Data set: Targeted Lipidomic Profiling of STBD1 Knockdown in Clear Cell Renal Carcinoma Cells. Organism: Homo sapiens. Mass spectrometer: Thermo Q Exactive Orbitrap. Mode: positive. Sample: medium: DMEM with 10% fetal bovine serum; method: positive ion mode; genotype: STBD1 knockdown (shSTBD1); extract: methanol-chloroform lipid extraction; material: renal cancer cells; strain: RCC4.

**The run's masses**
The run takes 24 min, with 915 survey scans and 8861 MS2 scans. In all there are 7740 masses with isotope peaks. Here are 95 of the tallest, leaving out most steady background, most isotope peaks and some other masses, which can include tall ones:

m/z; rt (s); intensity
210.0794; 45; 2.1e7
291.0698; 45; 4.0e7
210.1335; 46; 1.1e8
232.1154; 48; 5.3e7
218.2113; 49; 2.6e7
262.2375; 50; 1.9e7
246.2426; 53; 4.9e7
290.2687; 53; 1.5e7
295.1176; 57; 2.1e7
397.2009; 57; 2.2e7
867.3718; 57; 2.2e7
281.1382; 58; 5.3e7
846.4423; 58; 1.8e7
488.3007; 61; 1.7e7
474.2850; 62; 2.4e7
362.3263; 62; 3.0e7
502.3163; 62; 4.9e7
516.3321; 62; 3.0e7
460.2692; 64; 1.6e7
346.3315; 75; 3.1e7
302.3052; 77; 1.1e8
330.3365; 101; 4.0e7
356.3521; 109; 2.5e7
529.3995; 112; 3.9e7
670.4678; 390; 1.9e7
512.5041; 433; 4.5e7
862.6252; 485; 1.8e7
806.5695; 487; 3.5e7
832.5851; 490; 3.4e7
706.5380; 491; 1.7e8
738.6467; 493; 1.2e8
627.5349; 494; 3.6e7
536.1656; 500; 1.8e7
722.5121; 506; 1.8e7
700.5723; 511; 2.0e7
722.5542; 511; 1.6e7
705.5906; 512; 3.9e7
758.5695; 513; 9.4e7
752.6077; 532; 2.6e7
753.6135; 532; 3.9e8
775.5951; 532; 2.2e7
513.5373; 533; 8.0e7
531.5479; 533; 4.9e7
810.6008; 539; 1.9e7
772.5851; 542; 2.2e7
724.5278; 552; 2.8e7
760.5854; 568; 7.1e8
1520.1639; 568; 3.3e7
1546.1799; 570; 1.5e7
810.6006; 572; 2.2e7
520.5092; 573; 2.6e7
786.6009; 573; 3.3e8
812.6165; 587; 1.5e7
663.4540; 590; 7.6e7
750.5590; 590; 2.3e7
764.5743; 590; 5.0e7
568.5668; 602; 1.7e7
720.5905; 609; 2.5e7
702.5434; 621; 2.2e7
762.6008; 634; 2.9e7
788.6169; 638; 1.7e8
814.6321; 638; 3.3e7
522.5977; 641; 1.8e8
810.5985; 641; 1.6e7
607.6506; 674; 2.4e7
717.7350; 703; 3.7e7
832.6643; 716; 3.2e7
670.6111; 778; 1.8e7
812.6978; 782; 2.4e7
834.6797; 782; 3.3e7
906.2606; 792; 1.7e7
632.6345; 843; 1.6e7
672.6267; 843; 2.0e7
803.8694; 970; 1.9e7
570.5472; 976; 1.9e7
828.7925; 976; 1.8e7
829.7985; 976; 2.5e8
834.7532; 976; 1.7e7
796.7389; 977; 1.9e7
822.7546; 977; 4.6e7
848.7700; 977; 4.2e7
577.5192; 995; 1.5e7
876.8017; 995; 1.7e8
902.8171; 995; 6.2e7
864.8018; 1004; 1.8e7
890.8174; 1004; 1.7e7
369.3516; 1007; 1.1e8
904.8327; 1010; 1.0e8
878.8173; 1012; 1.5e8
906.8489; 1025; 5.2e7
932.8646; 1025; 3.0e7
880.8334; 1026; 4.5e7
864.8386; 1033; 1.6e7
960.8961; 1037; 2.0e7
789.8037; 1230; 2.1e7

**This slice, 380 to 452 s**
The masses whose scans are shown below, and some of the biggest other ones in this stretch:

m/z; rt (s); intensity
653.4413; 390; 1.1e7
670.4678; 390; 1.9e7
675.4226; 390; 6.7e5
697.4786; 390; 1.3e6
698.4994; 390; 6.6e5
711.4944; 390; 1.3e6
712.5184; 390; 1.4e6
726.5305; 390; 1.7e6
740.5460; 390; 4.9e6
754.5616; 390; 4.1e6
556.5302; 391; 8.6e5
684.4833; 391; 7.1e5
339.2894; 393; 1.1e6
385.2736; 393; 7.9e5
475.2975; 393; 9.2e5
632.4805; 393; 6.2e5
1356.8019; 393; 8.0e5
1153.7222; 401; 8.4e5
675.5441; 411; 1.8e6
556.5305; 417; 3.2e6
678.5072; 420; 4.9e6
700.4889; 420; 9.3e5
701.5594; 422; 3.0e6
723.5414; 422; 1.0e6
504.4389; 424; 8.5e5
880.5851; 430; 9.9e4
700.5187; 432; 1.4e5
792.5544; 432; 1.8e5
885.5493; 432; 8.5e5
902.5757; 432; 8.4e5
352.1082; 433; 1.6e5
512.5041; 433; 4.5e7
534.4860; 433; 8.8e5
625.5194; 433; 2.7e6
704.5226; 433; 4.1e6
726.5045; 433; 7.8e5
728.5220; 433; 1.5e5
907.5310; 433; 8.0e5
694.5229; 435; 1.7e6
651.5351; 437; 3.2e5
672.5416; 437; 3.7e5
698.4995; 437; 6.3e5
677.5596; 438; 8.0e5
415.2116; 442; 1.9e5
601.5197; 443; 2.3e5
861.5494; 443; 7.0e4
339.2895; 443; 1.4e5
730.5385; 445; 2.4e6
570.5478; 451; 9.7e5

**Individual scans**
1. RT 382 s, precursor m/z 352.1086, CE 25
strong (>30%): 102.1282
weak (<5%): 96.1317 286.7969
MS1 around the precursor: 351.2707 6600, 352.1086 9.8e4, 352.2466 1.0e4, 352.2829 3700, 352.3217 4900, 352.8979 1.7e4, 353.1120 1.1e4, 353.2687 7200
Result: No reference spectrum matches. Candidate ion formulas, none certain: C9H22NO13+ 0.45. Fragments with one fitting formula: 102.1282 C6H16N+.

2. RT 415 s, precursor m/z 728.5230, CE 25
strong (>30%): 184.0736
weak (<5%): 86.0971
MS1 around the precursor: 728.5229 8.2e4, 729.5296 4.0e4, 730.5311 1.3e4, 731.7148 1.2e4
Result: Lipid: PC 32:3 (C40H74NO8P, [M+H]+). Only the total of carbons and double bonds is known.
Assigned peaks: 184.0736 = C5H15NO4P+; 86.0971 = C5H12N+

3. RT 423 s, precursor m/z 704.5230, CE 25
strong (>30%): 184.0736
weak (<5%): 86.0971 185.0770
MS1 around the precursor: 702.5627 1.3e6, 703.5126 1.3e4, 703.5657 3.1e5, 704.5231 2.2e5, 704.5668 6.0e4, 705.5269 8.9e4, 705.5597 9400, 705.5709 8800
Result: Level 3: PC 30:1 | C38H74NO8P | [M+H]+.
Assigned peaks: 184.0736 = C5H15NO4P+

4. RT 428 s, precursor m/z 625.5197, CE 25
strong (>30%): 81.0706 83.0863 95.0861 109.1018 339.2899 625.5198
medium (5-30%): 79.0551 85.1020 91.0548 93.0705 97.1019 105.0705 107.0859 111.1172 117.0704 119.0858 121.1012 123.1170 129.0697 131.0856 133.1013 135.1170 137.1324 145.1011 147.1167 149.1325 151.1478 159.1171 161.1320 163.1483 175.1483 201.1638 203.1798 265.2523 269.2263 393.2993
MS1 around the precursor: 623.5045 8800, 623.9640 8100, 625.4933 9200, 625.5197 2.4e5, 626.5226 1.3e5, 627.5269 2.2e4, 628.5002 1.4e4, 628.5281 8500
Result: Composition C41H69O4+; not identified further. Class: Glycerolipids.
Assigned peaks: 625.5198 = precursor; 203.1798 = C15H23+; 201.1638 = C15H21+; 175.1483 = C13H19+; 163.1483 = C12H19+; 159.1171 = C12H15+; 149.1325 = C11H17+; 147.1167 = C11H15+; 145.1011 = C11H13+; 137.1324 = C10H17+; 135.1170 = C10H15+; 133.1013 = C10H13+; 131.0856 = C10H11+; 129.0697 = C10H9+; 123.1170 = C9H15+; 121.1012 = C9H13+; 119.0858 = C9H11+; 117.0704 = C9H9+; 111.1172 = C8H15+; 109.1018 = C8H13+; 107.0859 = C8H11+; 105.0705 = C8H9+; 97.1019 = C7H13+; 95.0861 = C7H11+; 93.0705 = C7H9+; 91.0548 = C7H7+; 85.1020 = C6H13+; 83.0863 = C6H11+; 81.0706 = C6H9+; 79.0551 = C6H7+

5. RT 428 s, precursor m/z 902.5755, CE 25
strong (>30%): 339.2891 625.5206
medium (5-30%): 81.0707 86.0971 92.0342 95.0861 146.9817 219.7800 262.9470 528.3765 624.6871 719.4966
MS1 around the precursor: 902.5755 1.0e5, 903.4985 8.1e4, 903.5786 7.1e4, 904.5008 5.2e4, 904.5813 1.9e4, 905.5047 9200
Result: Likely formula C47H81O13P ([M+NH4]+, ion C47H85NO13P+).
Assigned peaks: 528.3765 = C25H54NO10+; 95.0861 = C7H11+; 81.0707 = C6H9+

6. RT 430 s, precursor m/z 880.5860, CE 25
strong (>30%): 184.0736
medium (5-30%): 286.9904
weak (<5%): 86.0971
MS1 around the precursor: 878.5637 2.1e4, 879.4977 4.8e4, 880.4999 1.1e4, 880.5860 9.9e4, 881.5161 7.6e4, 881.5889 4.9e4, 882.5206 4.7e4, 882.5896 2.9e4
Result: [M+H]+ of PC 44:11, C52H82NO8P (rule-based lipid annotation).
Assigned peaks: 184.0736 = C5H15NO4P+

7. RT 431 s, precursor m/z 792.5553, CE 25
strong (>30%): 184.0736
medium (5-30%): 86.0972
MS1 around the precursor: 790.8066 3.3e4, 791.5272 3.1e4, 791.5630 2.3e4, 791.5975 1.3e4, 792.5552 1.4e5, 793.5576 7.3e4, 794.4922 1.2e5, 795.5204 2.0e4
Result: Composition C45H79NO8P+; not identified further.
Assigned peaks: 184.0736 = C5H15NO4P+; 86.0972 = C5H12N+

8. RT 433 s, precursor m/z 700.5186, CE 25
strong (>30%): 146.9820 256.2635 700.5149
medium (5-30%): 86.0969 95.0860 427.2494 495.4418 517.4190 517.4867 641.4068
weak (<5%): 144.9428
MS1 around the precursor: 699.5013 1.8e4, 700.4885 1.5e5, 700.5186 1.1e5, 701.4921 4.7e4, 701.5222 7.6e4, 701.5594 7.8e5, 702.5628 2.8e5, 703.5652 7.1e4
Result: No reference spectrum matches. No formula scored well. Fragments with one fitting formula: 95.0860 C7H11+, 86.0969 C5H12N+. The spectrum may be mixed.

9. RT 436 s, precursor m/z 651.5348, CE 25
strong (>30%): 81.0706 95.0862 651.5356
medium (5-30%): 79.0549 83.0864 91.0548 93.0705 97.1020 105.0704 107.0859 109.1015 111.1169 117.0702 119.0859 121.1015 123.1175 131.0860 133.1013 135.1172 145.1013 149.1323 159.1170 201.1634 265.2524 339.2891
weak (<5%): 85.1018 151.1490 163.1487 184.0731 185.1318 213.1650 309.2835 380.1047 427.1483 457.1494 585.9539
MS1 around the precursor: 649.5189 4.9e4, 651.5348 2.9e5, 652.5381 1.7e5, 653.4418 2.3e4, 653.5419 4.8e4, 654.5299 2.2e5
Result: Ion formula probably C43H71O4+.
Assigned peaks: 651.5356 = precursor; 213.1650 = C16H21+; 163.1487 = C12H19+; 159.1170 = C12H15+; 151.1490 = C11H19+; 149.1323 = C11H17+; 145.1013 = C11H13+; 135.1172 = C10H15+; 133.1013 = C10H13+; 131.0860 = C10H11+; 123.1175 = C9H15+; 121.1015 = C9H13+; 119.0859 = C9H11+; 117.0702 = C9H9+; 111.1169 = C8H15+; 109.1015 = C8H13+; 107.0859 = C8H11+; 105.0704 = C8H9+; 97.1020 = C7H13+; 95.0862 = C7H11+; 93.0705 = C7H9+; 91.0548 = C7H7+; 85.1018 = C6H13+; 83.0864 = C6H11+; 81.0706 = C6H9+; 79.0549 = C6H7+

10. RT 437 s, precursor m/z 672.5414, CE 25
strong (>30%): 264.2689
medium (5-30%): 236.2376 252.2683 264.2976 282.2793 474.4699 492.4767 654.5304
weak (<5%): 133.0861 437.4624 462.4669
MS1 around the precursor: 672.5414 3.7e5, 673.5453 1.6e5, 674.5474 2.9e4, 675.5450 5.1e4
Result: HexCer 18:1;O2/14:0, C38H73NO8, [M+H]+; hexosylceramide by its class-specific fragments. Double-bond positions are not determined.
Assigned peaks: 474.4699 = C32H60NO+; 264.2689 = C18H34N+; 236.2376 = C16H30N+

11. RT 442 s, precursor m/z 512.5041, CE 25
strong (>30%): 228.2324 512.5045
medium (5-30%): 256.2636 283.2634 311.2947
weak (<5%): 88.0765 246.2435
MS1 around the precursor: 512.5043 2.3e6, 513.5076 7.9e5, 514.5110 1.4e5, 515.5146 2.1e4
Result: Composition C32H66NO3+; not identified further.

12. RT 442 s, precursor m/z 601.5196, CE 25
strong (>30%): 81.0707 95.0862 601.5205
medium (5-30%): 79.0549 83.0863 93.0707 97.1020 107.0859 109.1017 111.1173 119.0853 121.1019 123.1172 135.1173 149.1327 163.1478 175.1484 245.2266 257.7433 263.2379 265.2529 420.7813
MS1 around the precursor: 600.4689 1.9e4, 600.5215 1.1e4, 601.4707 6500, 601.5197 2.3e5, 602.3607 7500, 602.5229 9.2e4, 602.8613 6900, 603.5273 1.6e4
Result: Composition C39H69O4+; not identified further. Class: Glycerolipids.
Assigned peaks: 601.5205 = precursor; 265.2529 = C18H33O+; 263.2379 = C18H31O+; 245.2266 = C18H29+; 175.1484 = C13H19+; 149.1327 = C11H17+; 135.1173 = C10H15+; 123.1172 = C9H15+; 121.1019 = C9H13+; 119.0853 = C9H11+; 111.1173 = C8H15+; 109.1017 = C8H13+; 107.0859 = C8H11+; 97.1020 = C7H13+; 95.0862 = C7H11+; 93.0707 = C7H9+; 83.0863 = C6H11+; 81.0707 = C6H9+; 79.0549 = C6H7+

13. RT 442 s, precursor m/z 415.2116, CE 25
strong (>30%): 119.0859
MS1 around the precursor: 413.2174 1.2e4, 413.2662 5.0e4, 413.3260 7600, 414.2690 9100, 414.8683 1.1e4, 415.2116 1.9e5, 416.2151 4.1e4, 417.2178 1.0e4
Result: Ion formula probably C24H31O6+.
Assigned peaks: 119.0859 = C9H11+

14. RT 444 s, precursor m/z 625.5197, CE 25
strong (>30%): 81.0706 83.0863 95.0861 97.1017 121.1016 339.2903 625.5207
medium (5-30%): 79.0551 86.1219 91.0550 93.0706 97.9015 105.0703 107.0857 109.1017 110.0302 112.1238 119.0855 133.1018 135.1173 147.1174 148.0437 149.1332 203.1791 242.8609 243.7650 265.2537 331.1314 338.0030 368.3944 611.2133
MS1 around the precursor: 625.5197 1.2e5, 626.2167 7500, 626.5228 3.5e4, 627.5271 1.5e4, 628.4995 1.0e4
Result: Likely formula C41H70O5 ([M+H-H2O]+, ion C41H69O4+).
Assigned peaks: 625.5207 = precursor; 339.2903 = C21H39O3+; 265.2537 = C18H33O+; 149.1332 = C11H17+; 147.1174 = C11H15+; 135.1173 = C10H15+; 133.1018 = C10H13+; 121.1016 = C9H13+; 119.0855 = C9H11+; 109.1017 = C8H13+; 107.0857 = C8H11+; 105.0703 = C8H9+; 97.1017 = C7H13+; 95.0861 = C7H11+; 93.0706 = C7H9+; 91.0550 = C7H7+; 83.0863 = C6H11+; 81.0706 = C6H9+; 79.0551 = C6H7+

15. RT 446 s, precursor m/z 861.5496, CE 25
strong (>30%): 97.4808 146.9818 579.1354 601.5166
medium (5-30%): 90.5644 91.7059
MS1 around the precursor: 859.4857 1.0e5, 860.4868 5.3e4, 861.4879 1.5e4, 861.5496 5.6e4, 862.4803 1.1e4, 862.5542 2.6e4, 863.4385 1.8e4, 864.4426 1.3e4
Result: Ion formula probably C45H82O13P+. Much of the strong signal is not assigned to this ion.

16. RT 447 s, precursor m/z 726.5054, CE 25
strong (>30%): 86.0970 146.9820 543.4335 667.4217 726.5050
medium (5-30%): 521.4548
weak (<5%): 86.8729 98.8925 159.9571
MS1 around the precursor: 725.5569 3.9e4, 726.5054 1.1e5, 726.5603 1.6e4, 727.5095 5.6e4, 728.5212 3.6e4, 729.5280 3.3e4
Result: This mass peaks at the same time as that of scan 3, and together they fit one molecule, C38H74NO8P, as [M+H]+ there and [M+Na]+ here. So this ion is probably C38H74NNaO8P+.
Assigned peaks: 726.5050 = precursor; 146.9820 = C2H5NaO4P+; 86.0970 = C5H12N+

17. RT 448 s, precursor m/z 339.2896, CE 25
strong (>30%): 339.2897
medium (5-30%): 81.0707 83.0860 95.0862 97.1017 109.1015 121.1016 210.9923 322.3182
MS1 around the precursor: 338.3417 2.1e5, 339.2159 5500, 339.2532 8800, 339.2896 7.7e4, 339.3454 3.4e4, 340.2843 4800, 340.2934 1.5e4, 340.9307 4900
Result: Composition C21H39O3+; not identified further. This scan alone may not settle the call.
Possible structures for C21H38O3 [M+H]+ (probability): 0.06 3-[(2R)-2-hydroxy-14-methylhexadecyl]-2H-furan-5-one, CCC(C)CCCCCCCCCCCC(O)CC1=CC(=O)OC1; 0.04 Ilanefuranone, CCCCCCCCCCCCCCC1(C)OC(CCO)=CC1=O; 0.90 none of these
Assigned peaks: 339.2897 = precursor; 121.1016 = C9H13+; 109.1015 = C8H13+; 97.1017 = C7H13+; 95.0862 = C7H11+; 83.0860 = C6H11+; 81.0707 = C6H9+

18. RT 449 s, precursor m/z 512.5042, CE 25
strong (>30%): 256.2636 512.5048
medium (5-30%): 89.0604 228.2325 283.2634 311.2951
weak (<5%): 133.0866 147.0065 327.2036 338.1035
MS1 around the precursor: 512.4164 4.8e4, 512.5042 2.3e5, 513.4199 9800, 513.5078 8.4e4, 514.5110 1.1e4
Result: Composition C32H66NO3+; not identified further.

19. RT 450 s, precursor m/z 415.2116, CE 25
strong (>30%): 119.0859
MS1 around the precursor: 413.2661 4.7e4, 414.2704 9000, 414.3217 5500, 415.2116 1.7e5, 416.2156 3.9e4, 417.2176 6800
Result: Ion formula probably C24H31O6+.
Assigned peaks: 119.0859 = C9H11+

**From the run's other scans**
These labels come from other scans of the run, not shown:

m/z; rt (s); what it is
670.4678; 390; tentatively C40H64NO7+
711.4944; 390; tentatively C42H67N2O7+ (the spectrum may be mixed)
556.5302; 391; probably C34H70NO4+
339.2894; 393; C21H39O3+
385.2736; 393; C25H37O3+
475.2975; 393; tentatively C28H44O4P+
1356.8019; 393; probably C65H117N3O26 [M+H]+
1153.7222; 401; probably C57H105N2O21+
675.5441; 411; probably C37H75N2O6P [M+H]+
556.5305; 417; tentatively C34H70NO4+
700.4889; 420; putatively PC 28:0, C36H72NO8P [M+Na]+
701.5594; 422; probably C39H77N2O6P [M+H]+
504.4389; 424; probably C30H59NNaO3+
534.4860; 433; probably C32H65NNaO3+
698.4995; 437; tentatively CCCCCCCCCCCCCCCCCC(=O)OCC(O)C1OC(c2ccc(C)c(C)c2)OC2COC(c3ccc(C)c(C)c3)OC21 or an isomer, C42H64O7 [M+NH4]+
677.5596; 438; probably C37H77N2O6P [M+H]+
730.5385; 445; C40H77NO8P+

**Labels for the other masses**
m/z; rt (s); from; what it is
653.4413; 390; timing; probably [M+H]+ of the molecule that gives 670.4678 (tentatively C40H60O7)
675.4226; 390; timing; probably [M+Na]+ of the molecule that gives 670.4678 (tentatively C40H60O7)
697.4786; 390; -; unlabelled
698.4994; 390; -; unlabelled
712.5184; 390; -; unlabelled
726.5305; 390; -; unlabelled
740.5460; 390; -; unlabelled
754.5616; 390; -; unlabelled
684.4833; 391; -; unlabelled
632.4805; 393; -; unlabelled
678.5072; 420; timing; probably [M+H]+ of the molecule that gives 700.4889 (putatively PC 28:0)
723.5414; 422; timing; probably [M+Na]+ of the molecule that gives 701.5594 (C39H77N2O6P)
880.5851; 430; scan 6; PC 44:11, C52H82NO8P [M+H]+
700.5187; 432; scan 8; unlabelled
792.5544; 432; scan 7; C45H79NO8P+
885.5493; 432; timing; probably [M+H]+ of the molecule that gives 902.5757 (C47H81O13P)
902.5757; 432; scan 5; probably C47H81O13P [M+NH4]+
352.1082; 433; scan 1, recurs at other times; unlabelled (perhaps background, or a peak's tail)
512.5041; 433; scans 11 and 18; probably C32H66NO3+
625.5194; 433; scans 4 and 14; probably C41H70O5 [M+H-H2O]+
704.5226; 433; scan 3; PC 30:1, C38H74NO8P [M+H]+
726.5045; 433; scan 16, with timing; probably [M+Na]+ of the molecule that gives 704.5226 (PC 30:1)
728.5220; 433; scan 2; PC 32:3, C40H74NO8P [M+H]+
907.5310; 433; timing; probably [M+Na]+ of the molecule that gives 902.5757 (C47H81O13P)
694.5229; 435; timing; probably [M+Na]+ of the molecule that gives 672.5416 (HexCer 18:1;O2/14:0)
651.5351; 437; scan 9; tentatively C43H71O4+
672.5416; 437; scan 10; HexCer 18:1;O2/14:0, C38H73NO8 [M+H]+
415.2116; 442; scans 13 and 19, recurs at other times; tentatively C24H31O6+ (perhaps background, or a peak's tail)
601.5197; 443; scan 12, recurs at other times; C39H69O4+ (perhaps background, or a peak's tail)
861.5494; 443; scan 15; tentatively C45H82O13P+ (the spectrum may be mixed)
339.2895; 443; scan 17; probably C21H39O3+
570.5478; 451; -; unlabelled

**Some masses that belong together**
- At 390 s, 3 masses probably come from one molecule, C40H60O7: 670.4678 [M+NH4]+, 653.4413 [M+H]+ and 675.4226 [M+Na]+.
- At 420 s, 2 masses probably come from one molecule, putatively PC 28:0 (C36H72NO8P): 700.4889 [M+Na]+ and 678.5072 [M+H]+.
- At 422 s, 2 masses probably come from one molecule, C39H77N2O6P: 701.5594 [M+H]+ and 723.5414 [M+Na]+.
- At 432 s, 3 masses probably come from one molecule, C47H81O13P: 902.5757 [M+NH4]+, 885.5493 [M+H]+ and 907.5310 [M+Na]+.
- At 433 s, 2 masses probably come from one molecule, PC 30:1 (C38H74NO8P): 704.5226 [M+H]+ and 726.5045 [M+Na]+.
- At 437 s, 2 masses probably come from one molecule, HexCer 18:1;O2/14:0 (C38H73NO8): 672.5416 [M+H]+ and 694.5229 [M+Na]+.